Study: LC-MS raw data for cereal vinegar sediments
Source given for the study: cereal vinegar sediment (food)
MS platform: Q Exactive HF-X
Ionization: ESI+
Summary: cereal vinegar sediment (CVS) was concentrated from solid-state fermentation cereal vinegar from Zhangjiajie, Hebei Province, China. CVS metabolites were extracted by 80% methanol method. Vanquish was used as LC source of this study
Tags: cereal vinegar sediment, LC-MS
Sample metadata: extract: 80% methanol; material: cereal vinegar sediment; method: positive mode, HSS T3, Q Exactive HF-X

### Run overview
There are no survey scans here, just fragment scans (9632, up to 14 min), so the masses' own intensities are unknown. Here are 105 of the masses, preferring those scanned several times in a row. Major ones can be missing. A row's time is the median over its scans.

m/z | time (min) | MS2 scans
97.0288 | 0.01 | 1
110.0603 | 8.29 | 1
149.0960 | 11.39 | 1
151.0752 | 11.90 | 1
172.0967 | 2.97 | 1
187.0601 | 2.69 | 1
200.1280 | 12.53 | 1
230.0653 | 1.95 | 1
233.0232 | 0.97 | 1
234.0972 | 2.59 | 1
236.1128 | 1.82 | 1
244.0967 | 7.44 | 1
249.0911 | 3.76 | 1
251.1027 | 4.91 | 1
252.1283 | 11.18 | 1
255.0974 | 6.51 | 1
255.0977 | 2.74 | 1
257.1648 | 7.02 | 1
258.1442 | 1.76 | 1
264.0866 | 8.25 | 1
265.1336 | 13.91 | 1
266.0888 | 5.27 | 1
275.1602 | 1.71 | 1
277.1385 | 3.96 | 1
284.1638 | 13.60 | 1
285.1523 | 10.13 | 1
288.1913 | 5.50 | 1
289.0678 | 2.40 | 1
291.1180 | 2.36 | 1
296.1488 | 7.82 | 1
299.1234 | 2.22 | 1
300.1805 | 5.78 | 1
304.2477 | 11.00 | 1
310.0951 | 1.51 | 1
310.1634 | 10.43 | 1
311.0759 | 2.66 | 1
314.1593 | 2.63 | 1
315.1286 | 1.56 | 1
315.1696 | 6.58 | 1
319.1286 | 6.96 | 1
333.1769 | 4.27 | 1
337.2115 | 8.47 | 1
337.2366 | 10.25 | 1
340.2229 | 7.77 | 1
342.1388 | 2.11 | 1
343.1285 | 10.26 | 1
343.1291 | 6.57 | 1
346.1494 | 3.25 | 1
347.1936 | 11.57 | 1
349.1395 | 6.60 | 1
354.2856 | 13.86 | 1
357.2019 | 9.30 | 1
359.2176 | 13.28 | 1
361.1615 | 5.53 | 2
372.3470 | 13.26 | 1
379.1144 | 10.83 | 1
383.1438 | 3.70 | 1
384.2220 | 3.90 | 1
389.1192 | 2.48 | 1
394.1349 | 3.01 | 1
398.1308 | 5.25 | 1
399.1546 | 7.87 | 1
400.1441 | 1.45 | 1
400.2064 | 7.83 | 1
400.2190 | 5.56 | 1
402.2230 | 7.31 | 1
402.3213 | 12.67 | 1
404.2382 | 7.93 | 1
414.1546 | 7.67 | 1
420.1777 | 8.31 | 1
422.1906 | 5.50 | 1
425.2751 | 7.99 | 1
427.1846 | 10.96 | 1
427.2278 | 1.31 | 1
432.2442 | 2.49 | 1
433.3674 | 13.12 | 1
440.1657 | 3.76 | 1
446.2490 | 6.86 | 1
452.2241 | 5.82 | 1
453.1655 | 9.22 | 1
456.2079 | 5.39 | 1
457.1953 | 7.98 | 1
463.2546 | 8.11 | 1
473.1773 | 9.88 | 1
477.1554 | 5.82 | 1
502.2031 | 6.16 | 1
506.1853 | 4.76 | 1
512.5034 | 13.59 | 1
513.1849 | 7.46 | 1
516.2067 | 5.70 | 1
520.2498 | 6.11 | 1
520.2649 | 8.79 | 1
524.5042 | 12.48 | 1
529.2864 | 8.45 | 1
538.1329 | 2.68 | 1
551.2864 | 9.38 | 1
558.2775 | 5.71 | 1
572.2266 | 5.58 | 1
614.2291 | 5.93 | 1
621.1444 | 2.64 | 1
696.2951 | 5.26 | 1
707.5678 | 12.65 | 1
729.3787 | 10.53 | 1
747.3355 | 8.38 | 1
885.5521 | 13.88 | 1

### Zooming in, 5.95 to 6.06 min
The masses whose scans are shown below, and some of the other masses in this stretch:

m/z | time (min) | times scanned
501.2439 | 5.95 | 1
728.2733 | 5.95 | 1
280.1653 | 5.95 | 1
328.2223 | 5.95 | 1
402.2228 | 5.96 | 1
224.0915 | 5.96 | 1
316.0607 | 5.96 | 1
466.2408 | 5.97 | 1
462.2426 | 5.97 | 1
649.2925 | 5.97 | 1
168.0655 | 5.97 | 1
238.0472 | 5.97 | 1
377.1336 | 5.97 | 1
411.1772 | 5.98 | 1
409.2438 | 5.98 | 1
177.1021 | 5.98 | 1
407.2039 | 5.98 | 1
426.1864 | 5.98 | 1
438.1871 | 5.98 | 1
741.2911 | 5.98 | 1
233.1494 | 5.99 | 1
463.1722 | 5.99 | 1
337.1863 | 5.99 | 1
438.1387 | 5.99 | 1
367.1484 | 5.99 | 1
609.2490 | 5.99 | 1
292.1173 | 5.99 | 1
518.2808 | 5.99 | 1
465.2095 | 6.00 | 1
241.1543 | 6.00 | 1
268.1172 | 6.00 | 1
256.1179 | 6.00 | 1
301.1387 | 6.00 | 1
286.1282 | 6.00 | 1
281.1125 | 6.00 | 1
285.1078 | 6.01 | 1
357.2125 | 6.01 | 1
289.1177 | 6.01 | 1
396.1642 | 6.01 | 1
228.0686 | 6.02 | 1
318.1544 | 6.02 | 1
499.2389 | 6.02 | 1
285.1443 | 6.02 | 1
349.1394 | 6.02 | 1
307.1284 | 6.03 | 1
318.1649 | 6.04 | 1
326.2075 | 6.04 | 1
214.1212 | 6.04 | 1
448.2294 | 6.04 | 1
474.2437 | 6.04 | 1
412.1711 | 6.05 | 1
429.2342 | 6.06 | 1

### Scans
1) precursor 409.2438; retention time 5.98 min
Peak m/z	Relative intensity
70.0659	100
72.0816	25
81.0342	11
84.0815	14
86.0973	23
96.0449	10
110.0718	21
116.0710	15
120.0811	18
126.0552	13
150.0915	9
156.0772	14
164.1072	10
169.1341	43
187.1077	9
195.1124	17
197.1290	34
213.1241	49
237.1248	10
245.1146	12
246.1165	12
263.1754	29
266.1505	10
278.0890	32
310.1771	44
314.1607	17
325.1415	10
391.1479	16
Ion formula probably C20H33N4O5+. The call may need more than this one scan.
Chance of each structure for C20H32N4O5 [M+H]+: CC(C)C(NC(=O)C1CCCN1C(=O)C1CCCN1C(=O)C1CCCN1)C(=O)O (in silico), p=0.12; not listed, p=0.88
Peak formulas, by exact mass: 314.1607 C13H22N4O5+•; 310.1771 C15H24N3O4+ (loss of C5H9NO); 266.1505 C13H20N3O3+ (loss of C7H13NO2); 246.1165 C17H14N2+•; 245.1146 C10H17N2O5+ (loss of C10H16N2); 237.1248 C12H17N2O3+ (loss of C8H16N2O2); 213.1241 C10H17N2O3+ (loss of C10H16N2O2); 197.1290 C10H17N2O2+; 187.1077 C8H15N2O3+; 169.1341 C9H17N2O+; 164.1072 C10H14NO+; 156.0772 C6H10N3O2+; 150.0915 C9H12NO+; 126.0552 C6H8NO2+; 120.0811 C8H10N+; 116.0710 C5H10NO2+; 110.0718 C5H8N3+; 96.0449 C5H6NO+; 86.0973 C5H12N+; 84.0815 C5H10N+; 81.0342 C5H5O+; 72.0816 C4H10N+; 70.0659 C4H8N+

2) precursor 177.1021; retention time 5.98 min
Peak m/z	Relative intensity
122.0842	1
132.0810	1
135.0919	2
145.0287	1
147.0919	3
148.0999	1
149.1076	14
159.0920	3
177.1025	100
Ion formula C10H13N2O+; adduct and structure open.
Peak formulas, by exact mass: 177.1025 C10H13N2O+ (precursor); 159.0920 C10H11N2+ (loss of H2O); 149.1076 C9H13N2+ (loss of CO); 147.0919 C9H11N2+ (loss of CH2O); 135.0919 C8H11N2+ (loss of C2H2O); 132.0810 C9H10N+ (loss of CH3NO)

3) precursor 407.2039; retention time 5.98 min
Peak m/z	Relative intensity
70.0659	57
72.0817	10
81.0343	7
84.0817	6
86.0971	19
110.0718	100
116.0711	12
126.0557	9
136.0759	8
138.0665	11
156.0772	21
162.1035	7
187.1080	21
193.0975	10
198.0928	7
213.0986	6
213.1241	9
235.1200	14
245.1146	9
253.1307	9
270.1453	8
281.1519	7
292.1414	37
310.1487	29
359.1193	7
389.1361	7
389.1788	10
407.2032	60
Ion C18H27N6O5+, likely [M+H]+ of C18H26N6O5; structure open. Class: Polypeptides.
Peak formulas, by exact mass: 407.2032 C18H27N6O5+ (precursor); 292.1414 C13H18N5O3+ (loss of C5H9NO2); 281.1519 C15H17N6+; 270.1453 C12H20N3O4+ (loss of C6H7N3O); 253.1307 C11H17N4O3+ (loss of C7H10N2O2); 245.1146 C10H17N2O5+ (loss of C8H10N4); 235.1200 C11H15N4O2+ (loss of C7H12N2O3); 213.1241 C10H17N2O3+ (loss of C8H10N4O2); 213.0986 C8H13N4O3+ (loss of C10H14N2O2); 198.0928 C13H12NO+; 193.0975 C10H13N2O2+; 187.1080 C8H15N2O3+; 162.1035 C9H12N3+; 156.0772 C6H10N3O2+; 138.0665 C6H8N3O+; 136.0759 C8H10NO+; 126.0557 C6H8NO2+; 116.0711 C5H10NO2+; 110.0718 C5H8N3+; 86.0971 C5H12N+; 84.0817 C5H10N+; 81.0343 C5H5O+; 72.0817 C4H10N+; 70.0659 C4H8N+

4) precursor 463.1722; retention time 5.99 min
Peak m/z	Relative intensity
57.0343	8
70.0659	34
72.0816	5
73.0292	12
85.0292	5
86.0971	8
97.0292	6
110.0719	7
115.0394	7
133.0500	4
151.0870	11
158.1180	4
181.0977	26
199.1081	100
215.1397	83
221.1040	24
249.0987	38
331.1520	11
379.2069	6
Low-mass fragments fit 151.0870 C8H11N2O+, 115.0394 C5H7O3+, 110.0719 C5H8N3+, 97.0292 C5H5O2+, 86.0971 C5H12N+, 85.0292 C4H5O2+, 73.0292 C3H5O2+, 70.0659 C4H8N+, 57.0343 C3H5O+. Ranked ion formulas (unconfirmed): C23H23N6O5+ 0.50. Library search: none.

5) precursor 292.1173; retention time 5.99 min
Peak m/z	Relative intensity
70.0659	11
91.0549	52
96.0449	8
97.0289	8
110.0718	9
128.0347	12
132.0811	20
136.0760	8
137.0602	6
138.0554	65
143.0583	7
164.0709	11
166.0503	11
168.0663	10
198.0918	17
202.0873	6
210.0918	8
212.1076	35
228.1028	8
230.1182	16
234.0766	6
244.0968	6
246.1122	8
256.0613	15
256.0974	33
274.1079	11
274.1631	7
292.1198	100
Ion formula C15H18NO5+; adduct and structure open.
Peak formulas, by exact mass: 292.1198 C15H18NO5+ (precursor); 274.1079 C15H16NO4+ (loss of H2O); 256.0974 C15H14NO3+ (loss of 2 H2O); 234.0766 C12H12NO4+ (loss of C3H6O); 230.1182 C14H16NO2+ (loss of CH2O3); 228.1028 C14H14NO2+ (loss of CH2O2 + H2O); 212.1076 C14H14NO+ (loss of CH4O4); 210.0918 C14H12NO+; 202.0873 C12H12NO2+ (loss of C3H6O3); 198.0918 C13H12NO+ (loss of C2H6O4); 168.0663 C8H10NO3+ (loss of C7H8O2); 166.0503 C8H8NO3+ (loss of C7H10O2); 164.0709 C9H10NO2+ (loss of C6H8O3); 138.0554 C7H8NO2+ (loss of C8H10O3); 137.0602 C8H9O2+ (loss of C7H9NO3); 136.0760 C8H10NO+ (loss of C7H8O4); 132.0811 C9H10N+ (loss of C6H8O5); 128.0347 C5H6NO3+ (loss of C10H12O2); 97.0289 C5H5O2+ (loss of C10H13NO3); 96.0449 C5H6NO+ (loss of C10H12O4); 91.0549 C7H7+; 70.0659 C4H8N+

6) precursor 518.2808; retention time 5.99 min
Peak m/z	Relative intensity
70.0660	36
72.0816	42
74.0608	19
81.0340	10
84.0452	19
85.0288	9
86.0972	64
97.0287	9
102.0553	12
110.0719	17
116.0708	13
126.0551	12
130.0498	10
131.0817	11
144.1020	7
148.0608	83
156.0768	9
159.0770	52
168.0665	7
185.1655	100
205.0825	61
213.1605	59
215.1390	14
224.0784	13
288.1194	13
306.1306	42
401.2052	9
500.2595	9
Ion C22H40N5O9+, likely [M+H]+ of C22H39N5O9; structure open. Class: Polypeptides.
Peak formulas, by exact mass: 401.2052 C17H29N4O7+ (loss of C5H11NO2); 306.1306 C11H20N3O7+; 288.1194 C11H18N3O6+; 213.1605 C11H21N2O2+; 205.0825 C7H13N2O5+; 185.1655 C10H21N2O+; 168.0665 C8H10NO3+; 159.0770 C6H11N2O3+; 156.0768 C6H10N3O2+; 148.0608 C5H10NO4+; 144.1020 C7H14NO2+; 131.0817 C5H11N2O2+; 130.0498 C5H8NO3+; 126.0551 C6H8NO2+; 116.0708 C5H10NO2+; 110.0719 C5H8N3+; 102.0553 C4H8NO2+; 97.0287 C5H5O2+; 86.0972 C5H12N+; 85.0288 C4H5O2+; 84.0452 C4H6NO+; 81.0340 C5H5O+; 74.0608 C3H8NO+; 72.0816 C4H10N+; 70.0660 C4H8N+

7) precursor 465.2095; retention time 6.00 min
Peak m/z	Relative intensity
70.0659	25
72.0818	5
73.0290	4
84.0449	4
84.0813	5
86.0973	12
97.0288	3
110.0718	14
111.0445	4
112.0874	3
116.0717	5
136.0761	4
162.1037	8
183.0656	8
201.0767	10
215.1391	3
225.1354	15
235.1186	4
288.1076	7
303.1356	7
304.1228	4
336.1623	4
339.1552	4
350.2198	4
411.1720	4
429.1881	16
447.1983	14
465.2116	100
Low-mass fragments fit 162.1037 C9H12N3+, 136.0761 C8H10NO+, 116.0717 C5H10NO2+, 112.0874 C5H10N3+, 111.0445 C6H7O2+, 110.0718 C5H8N3+, 97.0288 C5H5O2+, 86.0973 C5H12N+, 84.0813 C5H10N+, 84.0449 C4H6NO+, 73.0290 C3H5O2+, 70.0659 C4H8N+. No confident formula. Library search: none.

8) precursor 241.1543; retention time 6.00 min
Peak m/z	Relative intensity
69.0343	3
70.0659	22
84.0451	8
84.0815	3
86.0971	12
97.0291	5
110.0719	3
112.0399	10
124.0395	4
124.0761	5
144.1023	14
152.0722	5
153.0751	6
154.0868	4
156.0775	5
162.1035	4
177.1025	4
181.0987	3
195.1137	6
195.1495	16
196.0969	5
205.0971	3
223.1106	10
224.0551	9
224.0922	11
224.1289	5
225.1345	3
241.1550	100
Ion formula probably C12H21N2O3+.
Peak formulas, by exact mass: 241.1550 C12H21N2O3+ (precursor); 224.1289 C12H18NO3+ (loss of NH3); 196.0969 C10H14NO3+ (loss of C2H7N); 195.1495 C11H19N2O+ (loss of CH2O2); 195.1137 C10H15N2O2+ (loss of C2H6O); 181.0987 C9H13N2O2+ (loss of C3H8O); 177.1025 C10H13N2O+; 154.0868 C8H12NO2+ (loss of C4H9NO); 152.0722 C8H10NO2+ (loss of C4H11NO); 144.1023 C7H14NO2+ (loss of C5H7NO); 124.0761 C7H10NO+ (loss of C5H11NO2); 124.0395 C6H6NO2+ (loss of C6H15NO); 112.0399 C5H6NO2+ (loss of C7H15NO); 97.0291 C5H5O2+ (loss of C7H16N2O); 86.0971 C5H12N+ (loss of C7H9NO3); 84.0815 C5H10N+ (loss of C7H11NO3); 84.0451 C4H6NO+ (loss of C8H15NO2); 70.0659 C4H8N+ (loss of C8H13NO3); 69.0343 C4H5O+ (loss of C8H16N2O2)

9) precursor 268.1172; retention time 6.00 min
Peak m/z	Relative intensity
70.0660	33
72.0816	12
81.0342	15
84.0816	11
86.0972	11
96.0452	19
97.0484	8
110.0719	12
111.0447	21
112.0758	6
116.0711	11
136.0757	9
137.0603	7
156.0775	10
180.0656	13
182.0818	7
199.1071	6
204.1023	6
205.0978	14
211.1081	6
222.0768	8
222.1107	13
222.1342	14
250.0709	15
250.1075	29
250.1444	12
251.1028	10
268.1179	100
Ion formula probably C13H18NO5+.
Peak formulas, by exact mass: 268.1179 C13H18NO5+ (precursor); 222.0768 C11H12NO4+ (loss of C2H6O); 204.1023 C12H14NO2+ (loss of CH2O2 + H2O); 182.0818 C9H12NO3+ (loss of C4H6O2); 180.0656 C9H10NO3+ (loss of C4H8O2); 137.0603 C8H9O2+ (loss of C5H9NO3); 136.0757 C8H10NO+ (loss of C5H8O4); 116.0711 C5H10NO2+ (loss of C8H8O3); 112.0758 C6H10NO+ (loss of C7H8O4); 111.0447 C6H7O2+ (loss of C7H11NO3); 96.0452 C5H6NO+ (loss of C8H12O4); 86.0972 C5H12N+ (loss of C8H6O5); 84.0816 C5H10N+ (loss of C8H8O5); 81.0342 C5H5O+ (loss of C8H13NO4); 72.0816 C4H10N+ (loss of C9H8O5); 70.0660 C4H8N+ (loss of C9H10O5)

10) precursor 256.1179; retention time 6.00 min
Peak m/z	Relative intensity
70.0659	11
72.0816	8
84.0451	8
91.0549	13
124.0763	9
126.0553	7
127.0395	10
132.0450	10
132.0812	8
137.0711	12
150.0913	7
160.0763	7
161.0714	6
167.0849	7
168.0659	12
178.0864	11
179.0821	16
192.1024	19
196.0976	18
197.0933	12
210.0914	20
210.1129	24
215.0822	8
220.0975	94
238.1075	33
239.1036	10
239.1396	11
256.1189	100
Ion formula C12H18NO5+; adduct and structure open.
Peak formulas, by exact mass: 256.1189 C12H18NO5+ (precursor); 238.1075 C12H16NO4+ (loss of H2O); 220.0975 C12H14NO3+ (loss of 2 H2O); 210.1129 C11H16NO3+ (loss of CH2O2); 196.0976 C10H14NO3+ (loss of C2H4O2); 192.1024 C11H14NO2+ (loss of CH2O2 + H2O); 178.0864 C10H12NO2+ (loss of C2H6O3); 168.0659 C8H10NO3+ (loss of C4H8O2); 160.0763 C10H10NO+; 150.0913 C9H12NO+ (loss of C3H6O4); 132.0812 C9H10N+ (loss of C3H8O5); 132.0450 C8H6NO+; 127.0395 C6H7O3+ (loss of C6H11NO2); 126.0553 C6H8NO2+ (loss of C6H10O3); 124.0763 C7H10NO+ (loss of C5H8O4); 91.0549 C7H7+ (loss of C5H11NO5); 84.0451 C4H6NO+ (loss of C8H12O4); 72.0816 C4H10N+ (loss of C8H8O5); 70.0659 C4H8N+ (loss of C8H10O5)

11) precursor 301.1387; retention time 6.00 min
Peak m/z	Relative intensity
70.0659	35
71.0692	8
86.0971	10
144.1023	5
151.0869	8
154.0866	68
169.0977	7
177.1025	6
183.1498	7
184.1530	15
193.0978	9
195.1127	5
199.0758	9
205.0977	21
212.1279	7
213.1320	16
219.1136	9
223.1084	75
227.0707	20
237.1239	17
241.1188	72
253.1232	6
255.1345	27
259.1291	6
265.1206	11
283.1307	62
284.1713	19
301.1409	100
Ion C13H21N2O6+, likely [M+H]+ of C13H20N2O6; structure open.
Peak formulas, by exact mass: 301.1409 C13H21N2O6+ (precursor); 283.1307 C13H19N2O5+ (loss of H2O); 259.1291 C11H19N2O5+ (loss of C2H2O); 255.1345 C12H19N2O4+ (loss of CH2O2); 241.1188 C11H17N2O4+ (loss of C2H4O2); 237.1239 C12H17N2O3+ (loss of CH2O2 + H2O); 223.1084 C11H15N2O3+ (loss of C2H6O3); 219.1136 C12H15N2O2+; 205.0977 C11H13N2O2+; 193.0978 C10H13N2O2+ (loss of C3H8O4); 183.1498 C10H19N2O+ (loss of C3H2O5); 177.1025 C10H13N2O+ (loss of C3H8O5); 169.0977 C8H13N2O2+ (loss of C5H8O4); 154.0866 C8H12NO2+ (loss of C5H9NO4); 151.0869 C8H11N2O+ (loss of C5H10O5); 144.1023 C7H14NO2+ (loss of C6H7NO4); 86.0971 C5H12N+; 70.0659 C4H8N+

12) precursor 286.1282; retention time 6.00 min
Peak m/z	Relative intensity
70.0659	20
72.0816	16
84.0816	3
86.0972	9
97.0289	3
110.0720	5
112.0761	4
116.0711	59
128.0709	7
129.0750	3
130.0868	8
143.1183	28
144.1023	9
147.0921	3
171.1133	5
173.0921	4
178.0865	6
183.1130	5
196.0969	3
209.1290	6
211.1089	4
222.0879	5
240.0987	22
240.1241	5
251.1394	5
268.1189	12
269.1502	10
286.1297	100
Ion formula probably C13H20NO6+. Class: Carboxylic acids and derivatives.
Peak formulas, by exact mass: 286.1297 C13H20NO6+ (precursor); 268.1189 C13H18NO5+ (loss of H2O); 240.1241 C12H18NO4+ (loss of CH2O2); 196.0969 C10H14NO3+ (loss of C3H6O3); 178.0865 C10H12NO2+ (loss of C3H8O4); 144.1023 C7H14NO2+ (loss of C6H6O4); 130.0868 C6H12NO2+ (loss of C7H8O4); 128.0709 C6H10NO2+ (loss of C7H10O4); 116.0711 C5H10NO2+ (loss of C8H10O4); 112.0761 C6H10NO+ (loss of C7H10O5); 97.0289 C5H5O2+ (loss of C8H15NO4); 86.0972 C5H12N+; 84.0816 C5H10N+; 72.0816 C4H10N+; 70.0659 C4H8N+

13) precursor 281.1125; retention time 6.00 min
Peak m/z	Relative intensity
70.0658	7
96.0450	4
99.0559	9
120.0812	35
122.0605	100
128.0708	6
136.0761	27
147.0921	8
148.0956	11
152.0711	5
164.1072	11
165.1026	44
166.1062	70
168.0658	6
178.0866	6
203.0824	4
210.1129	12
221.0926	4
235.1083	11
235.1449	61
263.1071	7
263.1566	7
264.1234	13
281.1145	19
Ion C13H17N2O5+, likely [M+H]+ of C13H16N2O5; structure open. Class: Carboxylic acids and derivatives.
Peak formulas, by exact mass: 281.1145 C13H17N2O5+ (precursor); 235.1083 C12H15N2O3+ (loss of CH2O2); 221.0926 C11H13N2O3+ (loss of C2H4O2); 210.1129 C11H16NO3+ (loss of C2HNO2); 203.0824 C11H11N2O2+ (loss of C2H6O3); 178.0866 C10H12NO2+ (loss of C3H5NO3); 168.0658 C8H10NO3+ (loss of C5H7NO2); 165.1026 C9H13N2O+ (loss of C4H4O4); 164.1072 C10H14NO+ (loss of C3H3NO4); 152.0711 C8H10NO2+ (loss of C5H7NO3); 147.0921 C9H11N2+ (loss of C4H6O5); 136.0761 C8H10NO+ (loss of C5H7NO4); 128.0708 C6H10NO2+ (loss of C7H7NO3); 122.0605 C7H8NO+ (loss of C6H9NO4); 120.0812 C8H10N+ (loss of C5H7NO5); 99.0559 C4H7N2O+ (loss of C9H10O4); 96.0450 C5H6NO+ (loss of C8H11NO4); 70.0658 C4H8N+

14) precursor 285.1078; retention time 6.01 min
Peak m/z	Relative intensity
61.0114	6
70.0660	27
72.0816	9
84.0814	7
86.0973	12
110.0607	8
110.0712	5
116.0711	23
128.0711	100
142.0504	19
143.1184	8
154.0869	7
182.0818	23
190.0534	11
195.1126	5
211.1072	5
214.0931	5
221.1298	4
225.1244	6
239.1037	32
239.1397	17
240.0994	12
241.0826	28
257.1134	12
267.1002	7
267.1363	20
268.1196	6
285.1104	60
Ion C12H17N2O6+, likely [M+H]+ of C12H16N2O6; structure open.
Peak formulas, by exact mass: 285.1104 C12H17N2O6+ (precursor); 257.1134 C11H17N2O5+ (loss of CO); 241.0826 C10H13N2O5+ (loss of C2H4O); 239.1037 C11H15N2O4+ (loss of CH2O2); 182.0818 C9H12NO3+ (loss of C3H5NO3); 154.0869 C8H12NO2+ (loss of C4H5NO4); 142.0504 C6H8NO3+ (loss of C6H9NO3); 128.0711 C6H10NO2+ (loss of C6H7NO4); 116.0711 C5H10NO2+ (loss of C7H7NO4); 110.0607 C6H8NO+ (loss of C6H9NO5); 86.0973 C5H12N+ (loss of C7H5NO6); 84.0814 C5H10N+; 72.0816 C4H10N+; 70.0660 C4H8N+

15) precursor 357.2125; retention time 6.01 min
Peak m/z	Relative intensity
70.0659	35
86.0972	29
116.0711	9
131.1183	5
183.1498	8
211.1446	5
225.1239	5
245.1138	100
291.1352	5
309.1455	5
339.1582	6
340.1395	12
Ion C16H29N4O5+, likely [M+H]+ of C16H28N4O5; structure open.
Peak formulas, by exact mass: 245.1138 C10H17N2O5+ (loss of C6H12N2); 225.1239 C11H17N2O3+ (loss of C5H12N2O2); 211.1446 C11H19N2O2+ (loss of C5H10N2O3); 183.1498 C10H19N2O+ (loss of C6H10N2O4); 131.1183 C6H15N2O+; 116.0711 C5H10NO2+; 86.0972 C5H12N+; 70.0659 C4H8N+

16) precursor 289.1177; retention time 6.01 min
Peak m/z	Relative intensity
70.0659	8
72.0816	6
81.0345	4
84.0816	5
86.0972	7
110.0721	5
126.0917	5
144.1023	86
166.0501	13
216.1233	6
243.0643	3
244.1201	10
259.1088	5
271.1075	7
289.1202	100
Ranked ion formulas (unconfirmed): C15H17N2O4+ 0.93. The first would be C15H16N2O4 as [M+H]+. If C15H17N2O4+: assigned ions: 259.1088 C14H15N2O3+, 166.0501 C8H8NO3+, 126.0917 C7H12NO+, 86.0972 C5H12N+, 84.0816 C5H10N+, 81.0345 C5H5O+, 72.0816 C4H10N+, 70.0659 C4H8N+. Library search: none.

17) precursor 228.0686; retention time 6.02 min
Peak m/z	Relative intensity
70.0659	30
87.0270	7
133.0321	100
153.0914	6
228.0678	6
Ion formula probably C10H14NO3S+.
Chance of each structure for C10H14NO3S [M]+: CSCCC(C(=O)O)[n+]1cccc(O)c1 (in silico), p=0.17; not listed, p=0.83
Peak formulas, by exact mass: 228.0678 C10H14NO3S+ (precursor); 153.0914 C9H13O2+ (loss of CHNOS); 133.0321 C5H9O2S+ (loss of C5H5NO); 87.0270 C4H7S+ (loss of C6H7NO3); 70.0659 C4H8N+ (loss of C6H6O3S)

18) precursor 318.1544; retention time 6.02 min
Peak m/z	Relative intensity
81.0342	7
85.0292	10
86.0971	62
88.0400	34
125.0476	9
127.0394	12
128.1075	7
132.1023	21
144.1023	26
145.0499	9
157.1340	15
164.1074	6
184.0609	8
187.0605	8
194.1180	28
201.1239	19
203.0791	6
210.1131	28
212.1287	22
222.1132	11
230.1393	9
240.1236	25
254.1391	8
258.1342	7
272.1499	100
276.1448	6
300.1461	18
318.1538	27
Ion C14H24NO7+, likely [M+H]+ of C14H23NO7; structure open. Class: Carboxylic acids and derivatives.
Peak formulas, by exact mass: 318.1538 C14H24NO7+ (precursor); 300.1461 C14H22NO6+ (loss of H2O); 276.1448 C12H22NO6+ (loss of C2H2O); 272.1499 C13H22NO5+ (loss of CH2O2); 258.1342 C12H20NO5+ (loss of C2H4O2); 254.1391 C13H20NO4+ (loss of CH2O2 + H2O); 240.1236 C12H18NO4+ (loss of C2H6O3); 230.1393 C11H20NO4+ (loss of C3H4O3); 222.1132 C12H16NO3+; 212.1287 C11H18NO3+ (loss of C3H6O4); 210.1131 C11H16NO3+ (loss of C3H8O4); 194.1180 C11H16NO2+ (loss of C3H8O5); 187.0605 C8H11O5+ (loss of C6H13NO2); 184.0609 C8H10NO4+ (loss of C6H14O3); 164.1074 C10H14NO+ (loss of C4H10O6); 145.0499 C6H9O4+ (loss of C8H15NO3); 144.1023 C7H14NO2+ (loss of C7H10O5); 132.1023 C6H14NO2+ (loss of C8H10O5); 128.1075 C7H14NO+ (loss of C7H10O6); 127.0394 C6H7O3+ (loss of C8H17NO4); 88.0400 C3H6NO2+; 86.0971 C5H12N+; 85.0292 C4H5O2+; 81.0342 C5H5O+

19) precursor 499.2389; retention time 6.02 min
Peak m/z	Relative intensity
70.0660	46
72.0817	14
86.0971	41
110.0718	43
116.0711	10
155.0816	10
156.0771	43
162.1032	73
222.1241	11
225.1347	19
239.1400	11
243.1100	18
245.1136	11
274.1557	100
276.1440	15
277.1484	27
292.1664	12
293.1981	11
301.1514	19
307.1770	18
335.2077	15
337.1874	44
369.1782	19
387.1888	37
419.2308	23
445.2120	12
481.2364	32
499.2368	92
Neutral losses: C6H10O5 to 337.1874. Low-mass fragments fit 162.1032 C9H12N3+, 156.0771 C6H10N3O2+, 116.0711 C5H10NO2+, 110.0718 C5H8N3+, 86.0971 C5H12N+, 70.0660 C4H8N+. No confident formula. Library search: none.

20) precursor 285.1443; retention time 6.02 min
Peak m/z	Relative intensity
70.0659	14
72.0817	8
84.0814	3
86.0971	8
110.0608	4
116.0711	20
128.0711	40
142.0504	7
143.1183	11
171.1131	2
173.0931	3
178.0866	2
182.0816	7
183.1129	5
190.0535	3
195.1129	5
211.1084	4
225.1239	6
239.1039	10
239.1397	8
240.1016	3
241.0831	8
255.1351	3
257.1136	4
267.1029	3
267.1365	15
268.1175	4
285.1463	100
Ion formula C13H21N2O5+; adduct and structure open. Class: Carboxylic acids and derivatives.
Peak formulas, by exact mass: 285.1463 C13H21N2O5+ (precursor); 257.1136 C11H17N2O5+ (loss of C2H4); 255.1351 C12H19N2O4+ (loss of CH2O); 241.0831 C10H13N2O5+ (loss of C3H8); 239.1397 C12H19N2O3+ (loss of CH2O2); 239.1039 C11H15N2O4+ (loss of C2H6O); 225.1239 C11H17N2O3+ (loss of C2H4O2); 211.1084 C10H15N2O3+ (loss of C3H6O2); 195.1129 C10H15N2O2+ (loss of C3H6O3); 183.1129 C9H15N2O2+ (loss of C4H6O3); 182.0816 C9H12NO3+ (loss of C4H9NO2); 178.0866 C10H12NO2+ (loss of C3H9NO3); 173.0931 C7H13N2O3+ (loss of C6H8O2); 171.1131 C8H15N2O2+ (loss of C5H6O3); 143.1183 C7H15N2O+ (loss of C6H6O4); 142.0504 C6H8NO3+ (loss of C7H13NO2); 128.0711 C6H10NO2+ (loss of C7H11NO3); 116.0711 C5H10NO2+ (loss of C8H11NO3); 110.0608 C6H8NO+ (loss of C7H13NO4); 86.0971 C5H12N+ (loss of C8H9NO5); 84.0814 C5H10N+; 72.0817 C4H10N+; 70.0659 C4H8N+

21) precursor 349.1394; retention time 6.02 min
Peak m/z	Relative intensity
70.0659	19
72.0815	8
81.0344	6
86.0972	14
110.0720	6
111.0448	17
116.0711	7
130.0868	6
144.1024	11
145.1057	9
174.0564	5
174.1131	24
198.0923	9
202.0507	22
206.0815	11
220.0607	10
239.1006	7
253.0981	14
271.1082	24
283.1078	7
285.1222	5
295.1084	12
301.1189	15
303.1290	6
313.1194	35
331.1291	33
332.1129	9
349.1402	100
Ion formula C17H21N2O6+; adduct and structure open.
Peak formulas, by exact mass: 349.1402 C17H21N2O6+ (precursor); 313.1194 C17H17N2O4+ (loss of 2 H2O); 301.1189 C16H17N2O4+ (loss of CH4O2); 295.1084 C17H15N2O3+ (loss of 3 H2O); 285.1222 C13H19NO6+•; 271.1082 C15H15N2O3+ (loss of C2H6O3); 253.0981 C15H13N2O2+; 220.0607 C11H10NO4+ (loss of C6H11NO2); 206.0815 C11H12NO3+ (loss of C6H9NO3); 202.0507 C11H8NO3+ (loss of C6H13NO3); 198.0923 C13H12NO+ (loss of C4H9NO5); 174.1131 C8H16NO3+ (loss of C9H5NO3); 174.0564 C10H8NO2+ (loss of C7H13NO4); 144.1024 C7H14NO2+; 130.0868 C6H12NO2+; 116.0711 C5H10NO2+; 111.0448 C6H7O2+; 86.0972 C5H12N+; 81.0344 C5H5O+; 72.0815 C4H10N+; 70.0659 C4H8N+

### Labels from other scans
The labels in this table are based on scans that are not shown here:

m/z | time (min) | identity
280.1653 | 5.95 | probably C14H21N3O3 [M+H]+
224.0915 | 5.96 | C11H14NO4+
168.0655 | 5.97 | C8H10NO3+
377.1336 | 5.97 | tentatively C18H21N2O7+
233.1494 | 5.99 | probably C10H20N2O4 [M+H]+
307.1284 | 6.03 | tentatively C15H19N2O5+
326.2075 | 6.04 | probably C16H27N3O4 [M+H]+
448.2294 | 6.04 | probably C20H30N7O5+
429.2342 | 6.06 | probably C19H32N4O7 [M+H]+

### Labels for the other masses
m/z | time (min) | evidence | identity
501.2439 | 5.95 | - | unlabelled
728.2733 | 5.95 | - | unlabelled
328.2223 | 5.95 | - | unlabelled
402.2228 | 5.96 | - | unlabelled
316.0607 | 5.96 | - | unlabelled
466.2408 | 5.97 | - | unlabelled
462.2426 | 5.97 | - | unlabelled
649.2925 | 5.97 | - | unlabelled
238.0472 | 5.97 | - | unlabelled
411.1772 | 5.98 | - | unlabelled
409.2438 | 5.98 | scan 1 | tentatively C20H33N4O5+
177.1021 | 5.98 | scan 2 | C10H13N2O+
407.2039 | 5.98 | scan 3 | probably C18H26N6O5 [M+H]+
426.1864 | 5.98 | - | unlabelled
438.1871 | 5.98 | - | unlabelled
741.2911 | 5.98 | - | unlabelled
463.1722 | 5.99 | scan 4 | unlabelled
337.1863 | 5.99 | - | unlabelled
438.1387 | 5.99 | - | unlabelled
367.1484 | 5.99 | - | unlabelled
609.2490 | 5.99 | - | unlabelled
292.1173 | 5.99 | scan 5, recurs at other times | C15H18NO5+ (perhaps background, or a peak's tail)
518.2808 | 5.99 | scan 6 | probably C22H39N5O9 [M+H]+
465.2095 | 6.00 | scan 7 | unlabelled
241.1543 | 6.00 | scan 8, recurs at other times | tentatively C12H21N2O3+ (perhaps background, or a peak's tail)
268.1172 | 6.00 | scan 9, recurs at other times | tentatively C13H18NO5+ (perhaps background, or a peak's tail)
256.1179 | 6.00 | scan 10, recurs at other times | C12H18NO5+ (perhaps background, or a peak's tail)
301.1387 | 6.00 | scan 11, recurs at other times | probably C13H20N2O6 [M+H]+ (perhaps background, or a peak's tail)
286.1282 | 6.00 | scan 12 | tentatively C13H20NO6+
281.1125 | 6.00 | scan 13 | probably C13H16N2O5 [M+H]+
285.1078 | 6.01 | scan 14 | probably C12H16N2O6 [M+H]+
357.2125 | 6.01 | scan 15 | probably C16H28N4O5 [M+H]+
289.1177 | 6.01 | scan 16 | unlabelled
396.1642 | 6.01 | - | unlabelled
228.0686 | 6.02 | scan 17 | tentatively C10H14NO3S+
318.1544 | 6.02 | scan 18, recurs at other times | probably C14H23NO7 [M+H]+ (perhaps background, or a peak's tail)
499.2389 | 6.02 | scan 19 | unlabelled
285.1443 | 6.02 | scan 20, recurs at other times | C13H21N2O5+ (perhaps background, or a peak's tail)
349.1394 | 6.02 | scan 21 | C17H21N2O6+
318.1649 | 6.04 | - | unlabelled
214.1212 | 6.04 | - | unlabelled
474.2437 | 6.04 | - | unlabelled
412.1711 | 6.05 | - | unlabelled